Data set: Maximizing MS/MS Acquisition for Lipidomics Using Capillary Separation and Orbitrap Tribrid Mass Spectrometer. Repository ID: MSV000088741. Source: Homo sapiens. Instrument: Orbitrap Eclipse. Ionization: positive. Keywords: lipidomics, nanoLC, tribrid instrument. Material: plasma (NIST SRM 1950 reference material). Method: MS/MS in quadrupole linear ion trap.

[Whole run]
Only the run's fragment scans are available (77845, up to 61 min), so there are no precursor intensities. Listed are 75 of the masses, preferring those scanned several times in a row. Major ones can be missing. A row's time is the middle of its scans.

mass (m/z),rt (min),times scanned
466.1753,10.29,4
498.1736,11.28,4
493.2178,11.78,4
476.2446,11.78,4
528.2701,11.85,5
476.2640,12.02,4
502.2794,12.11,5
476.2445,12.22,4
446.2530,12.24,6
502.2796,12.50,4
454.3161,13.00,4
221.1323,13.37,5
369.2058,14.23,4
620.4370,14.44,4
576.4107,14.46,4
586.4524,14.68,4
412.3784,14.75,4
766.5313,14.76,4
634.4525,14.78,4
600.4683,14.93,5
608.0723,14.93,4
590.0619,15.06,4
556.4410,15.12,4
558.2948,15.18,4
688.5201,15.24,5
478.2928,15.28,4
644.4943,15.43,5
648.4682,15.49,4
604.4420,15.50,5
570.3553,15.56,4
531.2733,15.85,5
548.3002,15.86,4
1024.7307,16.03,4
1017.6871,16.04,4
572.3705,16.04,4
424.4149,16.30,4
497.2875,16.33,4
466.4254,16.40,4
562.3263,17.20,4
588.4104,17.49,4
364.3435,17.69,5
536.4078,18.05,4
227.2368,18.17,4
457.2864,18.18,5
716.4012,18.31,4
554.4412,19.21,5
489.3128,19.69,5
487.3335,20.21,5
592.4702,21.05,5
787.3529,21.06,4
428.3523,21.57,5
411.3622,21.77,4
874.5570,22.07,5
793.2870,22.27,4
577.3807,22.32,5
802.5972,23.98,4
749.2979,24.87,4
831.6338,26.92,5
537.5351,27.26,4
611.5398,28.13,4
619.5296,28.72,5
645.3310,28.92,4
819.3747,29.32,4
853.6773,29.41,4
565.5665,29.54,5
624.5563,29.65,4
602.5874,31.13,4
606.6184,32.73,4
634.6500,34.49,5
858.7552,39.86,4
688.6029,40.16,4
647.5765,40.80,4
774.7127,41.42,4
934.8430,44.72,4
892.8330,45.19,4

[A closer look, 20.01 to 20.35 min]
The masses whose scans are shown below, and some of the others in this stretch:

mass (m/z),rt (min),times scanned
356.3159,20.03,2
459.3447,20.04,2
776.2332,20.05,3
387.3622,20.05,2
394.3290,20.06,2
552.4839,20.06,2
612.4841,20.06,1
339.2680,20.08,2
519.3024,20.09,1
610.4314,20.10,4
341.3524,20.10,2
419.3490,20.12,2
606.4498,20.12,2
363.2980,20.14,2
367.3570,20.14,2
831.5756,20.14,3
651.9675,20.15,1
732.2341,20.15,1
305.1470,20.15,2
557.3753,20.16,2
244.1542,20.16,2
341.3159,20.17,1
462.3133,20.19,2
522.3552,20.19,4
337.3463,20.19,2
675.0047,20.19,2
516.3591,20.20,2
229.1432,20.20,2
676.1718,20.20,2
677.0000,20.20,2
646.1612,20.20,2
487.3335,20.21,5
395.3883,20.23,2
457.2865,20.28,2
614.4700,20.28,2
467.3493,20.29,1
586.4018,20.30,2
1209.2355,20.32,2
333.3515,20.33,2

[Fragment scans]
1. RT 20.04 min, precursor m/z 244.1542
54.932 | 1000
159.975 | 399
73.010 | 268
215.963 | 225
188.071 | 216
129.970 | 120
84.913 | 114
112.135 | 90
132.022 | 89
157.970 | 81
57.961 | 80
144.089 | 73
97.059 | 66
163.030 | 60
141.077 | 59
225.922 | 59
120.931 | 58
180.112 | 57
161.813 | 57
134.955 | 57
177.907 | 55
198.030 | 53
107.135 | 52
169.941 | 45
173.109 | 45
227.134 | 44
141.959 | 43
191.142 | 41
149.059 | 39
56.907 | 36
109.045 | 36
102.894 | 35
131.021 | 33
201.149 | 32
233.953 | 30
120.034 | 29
Best ion formula, uncertain: C12H22NO4+. Much of the strong signal is not assigned to this ion.

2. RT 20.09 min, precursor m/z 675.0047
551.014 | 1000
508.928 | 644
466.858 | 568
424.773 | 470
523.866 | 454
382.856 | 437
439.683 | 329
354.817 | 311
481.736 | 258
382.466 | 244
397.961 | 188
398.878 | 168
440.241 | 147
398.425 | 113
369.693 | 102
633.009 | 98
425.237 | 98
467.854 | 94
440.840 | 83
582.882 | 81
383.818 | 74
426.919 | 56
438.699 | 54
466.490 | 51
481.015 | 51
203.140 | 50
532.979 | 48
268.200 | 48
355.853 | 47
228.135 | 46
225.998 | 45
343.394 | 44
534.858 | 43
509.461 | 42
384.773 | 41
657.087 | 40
Likely inorganic or metal-containing ion.

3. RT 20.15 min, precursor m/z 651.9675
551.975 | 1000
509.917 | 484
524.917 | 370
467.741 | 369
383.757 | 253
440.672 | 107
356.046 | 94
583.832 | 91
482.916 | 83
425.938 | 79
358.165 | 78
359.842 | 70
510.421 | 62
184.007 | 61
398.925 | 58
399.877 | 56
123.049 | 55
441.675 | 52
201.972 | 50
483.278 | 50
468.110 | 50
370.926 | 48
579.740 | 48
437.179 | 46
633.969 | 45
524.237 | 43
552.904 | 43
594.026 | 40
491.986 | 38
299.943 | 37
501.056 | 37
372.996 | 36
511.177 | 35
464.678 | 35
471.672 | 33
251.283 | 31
Likely inorganic or metal-containing ion.

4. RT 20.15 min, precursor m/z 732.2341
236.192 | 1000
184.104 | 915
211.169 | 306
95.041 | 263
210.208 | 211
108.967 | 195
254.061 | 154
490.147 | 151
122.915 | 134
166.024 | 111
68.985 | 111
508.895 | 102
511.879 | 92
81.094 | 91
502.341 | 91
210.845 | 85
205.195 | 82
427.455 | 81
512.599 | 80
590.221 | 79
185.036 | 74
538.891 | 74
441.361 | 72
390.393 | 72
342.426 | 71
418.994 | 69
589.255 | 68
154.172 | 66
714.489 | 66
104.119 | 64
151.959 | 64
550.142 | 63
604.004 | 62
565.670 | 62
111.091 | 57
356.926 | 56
No confident match or formula.

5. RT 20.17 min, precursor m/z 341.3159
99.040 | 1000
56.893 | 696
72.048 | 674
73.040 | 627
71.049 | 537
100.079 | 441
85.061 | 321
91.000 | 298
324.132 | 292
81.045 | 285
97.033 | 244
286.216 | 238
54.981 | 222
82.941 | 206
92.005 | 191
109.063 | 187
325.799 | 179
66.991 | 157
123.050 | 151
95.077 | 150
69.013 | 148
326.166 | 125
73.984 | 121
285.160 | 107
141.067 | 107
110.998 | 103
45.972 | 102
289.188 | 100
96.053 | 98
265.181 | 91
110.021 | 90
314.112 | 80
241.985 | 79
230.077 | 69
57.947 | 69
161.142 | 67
Unassigned.

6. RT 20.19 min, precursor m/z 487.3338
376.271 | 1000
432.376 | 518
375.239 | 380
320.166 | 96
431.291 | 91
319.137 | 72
The ion is C30H48O3P+. This scan alone may not settle the call. Much of the strong signal is not assigned to this ion.

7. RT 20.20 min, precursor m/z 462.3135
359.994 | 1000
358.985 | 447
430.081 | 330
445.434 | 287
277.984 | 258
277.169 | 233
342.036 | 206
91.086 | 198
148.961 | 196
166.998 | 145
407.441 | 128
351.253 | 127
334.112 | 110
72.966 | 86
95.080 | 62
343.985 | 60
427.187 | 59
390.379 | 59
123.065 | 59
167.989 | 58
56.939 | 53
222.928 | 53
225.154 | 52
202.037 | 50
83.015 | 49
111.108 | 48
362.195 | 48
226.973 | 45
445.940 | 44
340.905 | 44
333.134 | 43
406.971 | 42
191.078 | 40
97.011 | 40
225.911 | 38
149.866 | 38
Unassigned.

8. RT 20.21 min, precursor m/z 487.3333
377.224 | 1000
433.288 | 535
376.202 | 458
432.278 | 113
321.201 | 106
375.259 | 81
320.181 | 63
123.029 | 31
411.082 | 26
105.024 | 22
C30H48O3P+; most likely C30H47O3P as [M+H]+. No structure assigned. Likely class: Benzene and substituted derivatives. This scan alone may not settle the call.
Structure candidates for C30H47O3P [M+H]+, most likely first:
CCP(=O)(Oc1ccc(C(C)(C)C)cc1C(C)(C)C)Oc1ccc(C(C)(C)C)cc1C(C)(C)C (in silico) 7%
bis(2,4-ditert-butyl-6-methylphenyl) hydrogen phosphite, Cc1cc(C(C)(C)C)cc(C(C)(C)C)c1OP(O)Oc1c(C)cc(C(C)(C)C)cc1C(C)(C)C 6%
bis(2,4-ditert-butylphenyl) ethyl phosphite, CCOP(Oc1ccc(C(C)(C)C)cc1C(C)(C)C)Oc1ccc(C(C)(C)C)cc1C(C)(C)C 4%
bis(2,6-ditert-butyl-4-methylphenyl) hydrogen phosphite, Cc1cc(C(C)(C)C)c(OP(O)Oc2c(C(C)(C)C)cc(C)cc2C(C)(C)C)c(C(C)(C)C)c1 4%
none of these 79%
Assigned peaks:
377.224 C22H34O3P+
432.278 C26H41O3P+•

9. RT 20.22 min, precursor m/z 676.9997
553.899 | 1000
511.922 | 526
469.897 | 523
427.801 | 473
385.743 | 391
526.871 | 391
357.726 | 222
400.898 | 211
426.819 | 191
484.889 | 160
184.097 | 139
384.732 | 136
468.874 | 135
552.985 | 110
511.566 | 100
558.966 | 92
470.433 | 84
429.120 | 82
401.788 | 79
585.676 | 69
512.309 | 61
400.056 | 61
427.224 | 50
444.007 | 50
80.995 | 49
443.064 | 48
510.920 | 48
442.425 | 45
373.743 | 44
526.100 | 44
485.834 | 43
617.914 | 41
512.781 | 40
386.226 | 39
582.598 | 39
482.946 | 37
Likely inorganic or metal-containing ion.

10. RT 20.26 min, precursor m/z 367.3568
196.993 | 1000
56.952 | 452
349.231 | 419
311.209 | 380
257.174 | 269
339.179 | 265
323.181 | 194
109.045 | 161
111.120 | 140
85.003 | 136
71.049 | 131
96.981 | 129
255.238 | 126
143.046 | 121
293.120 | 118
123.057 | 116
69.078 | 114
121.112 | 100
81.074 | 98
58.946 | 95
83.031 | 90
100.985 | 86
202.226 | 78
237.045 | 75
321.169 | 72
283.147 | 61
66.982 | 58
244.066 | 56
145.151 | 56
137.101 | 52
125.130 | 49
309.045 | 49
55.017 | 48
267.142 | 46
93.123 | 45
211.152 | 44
Best ion formula, uncertain: C24H47O2+.

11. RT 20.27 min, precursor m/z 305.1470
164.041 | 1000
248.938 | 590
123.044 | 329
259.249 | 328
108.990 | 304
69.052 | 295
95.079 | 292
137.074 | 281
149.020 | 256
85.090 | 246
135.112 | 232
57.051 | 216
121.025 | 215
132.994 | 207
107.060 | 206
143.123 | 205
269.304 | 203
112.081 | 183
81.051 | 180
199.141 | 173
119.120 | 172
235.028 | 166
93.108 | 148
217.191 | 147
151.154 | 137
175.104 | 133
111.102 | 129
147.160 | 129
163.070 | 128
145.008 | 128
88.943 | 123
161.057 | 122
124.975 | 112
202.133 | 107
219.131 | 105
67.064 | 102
Best ion formula, uncertain: C14H22N2NaO4+. Another ion of the same compound would help confirm this. Much of the strong signal is not assigned to this ion.

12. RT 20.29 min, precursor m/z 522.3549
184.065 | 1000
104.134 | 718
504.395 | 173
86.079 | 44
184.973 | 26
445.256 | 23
Best ion formula, uncertain: C26H53NO7P+.

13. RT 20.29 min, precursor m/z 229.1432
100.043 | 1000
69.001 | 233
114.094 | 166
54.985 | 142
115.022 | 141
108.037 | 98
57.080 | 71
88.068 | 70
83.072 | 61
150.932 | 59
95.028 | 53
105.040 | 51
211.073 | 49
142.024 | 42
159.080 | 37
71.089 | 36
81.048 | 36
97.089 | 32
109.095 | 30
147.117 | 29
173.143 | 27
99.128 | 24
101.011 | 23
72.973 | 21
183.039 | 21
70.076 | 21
Best ion formula, uncertain: C12H21O4+. Another ion of the same compound would help confirm this. Much of the strong signal is not assigned to this ion.

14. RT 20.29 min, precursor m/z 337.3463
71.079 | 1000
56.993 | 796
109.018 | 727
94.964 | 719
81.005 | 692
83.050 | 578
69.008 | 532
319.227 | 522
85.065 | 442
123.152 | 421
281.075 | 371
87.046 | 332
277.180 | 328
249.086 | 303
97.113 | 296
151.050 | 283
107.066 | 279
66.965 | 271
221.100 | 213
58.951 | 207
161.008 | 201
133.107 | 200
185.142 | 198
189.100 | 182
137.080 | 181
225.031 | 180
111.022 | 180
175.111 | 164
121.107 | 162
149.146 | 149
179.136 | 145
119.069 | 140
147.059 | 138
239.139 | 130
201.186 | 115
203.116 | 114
Best ion formula, uncertain: C23H45O+. This scan alone may not settle the call.

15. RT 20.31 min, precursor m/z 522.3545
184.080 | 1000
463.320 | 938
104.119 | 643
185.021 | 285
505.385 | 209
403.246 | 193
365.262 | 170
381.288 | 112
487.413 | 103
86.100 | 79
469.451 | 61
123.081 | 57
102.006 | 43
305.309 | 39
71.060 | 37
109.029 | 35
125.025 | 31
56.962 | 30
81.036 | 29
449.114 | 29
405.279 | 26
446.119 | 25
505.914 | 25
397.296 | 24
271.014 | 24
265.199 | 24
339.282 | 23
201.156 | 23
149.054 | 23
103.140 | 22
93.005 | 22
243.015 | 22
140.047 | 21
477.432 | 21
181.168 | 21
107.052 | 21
Best ion formula, uncertain: C26H53NO7P+. This scan alone may not settle the call.

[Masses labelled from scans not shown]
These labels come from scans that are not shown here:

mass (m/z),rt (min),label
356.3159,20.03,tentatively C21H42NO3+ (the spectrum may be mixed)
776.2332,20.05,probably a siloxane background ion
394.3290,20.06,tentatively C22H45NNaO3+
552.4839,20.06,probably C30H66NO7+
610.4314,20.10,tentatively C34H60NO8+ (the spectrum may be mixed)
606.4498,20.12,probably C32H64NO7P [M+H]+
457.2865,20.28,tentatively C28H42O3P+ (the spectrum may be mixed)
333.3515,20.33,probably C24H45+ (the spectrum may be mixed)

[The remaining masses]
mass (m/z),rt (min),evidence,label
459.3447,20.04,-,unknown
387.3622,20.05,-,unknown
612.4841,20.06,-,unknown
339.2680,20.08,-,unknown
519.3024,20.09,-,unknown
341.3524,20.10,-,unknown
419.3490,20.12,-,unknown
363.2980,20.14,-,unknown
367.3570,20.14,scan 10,tentatively C24H47O2+
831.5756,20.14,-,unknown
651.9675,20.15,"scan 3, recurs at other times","probably an inorganic or metal-containing ion (perhaps background, or a peak's tail)"
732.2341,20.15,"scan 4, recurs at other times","unknown (perhaps background, or a peak's tail)"
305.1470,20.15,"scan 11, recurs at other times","tentatively C14H22N2NaO4+ (the spectrum may be mixed) (perhaps background, or a peak's tail)"
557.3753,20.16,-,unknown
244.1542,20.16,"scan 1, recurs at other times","tentatively C12H22NO4+ (the spectrum may be mixed) (perhaps background, or a peak's tail)"
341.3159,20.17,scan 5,unknown
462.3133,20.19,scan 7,unknown
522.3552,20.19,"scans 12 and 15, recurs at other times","tentatively C26H53NO7P+ (perhaps background, or a peak's tail)"
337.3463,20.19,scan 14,tentatively C23H45O+
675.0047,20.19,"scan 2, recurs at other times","probably an inorganic or metal-containing ion (perhaps background, or a peak's tail)"
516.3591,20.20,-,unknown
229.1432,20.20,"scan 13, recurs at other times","tentatively C12H21O4+ (the spectrum may be mixed) (perhaps background, or a peak's tail)"
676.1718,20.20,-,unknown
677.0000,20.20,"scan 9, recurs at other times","probably an inorganic or metal-containing ion (perhaps background, or a peak's tail)"
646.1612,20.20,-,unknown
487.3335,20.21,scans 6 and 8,probably C30H47O3P [M+H]+
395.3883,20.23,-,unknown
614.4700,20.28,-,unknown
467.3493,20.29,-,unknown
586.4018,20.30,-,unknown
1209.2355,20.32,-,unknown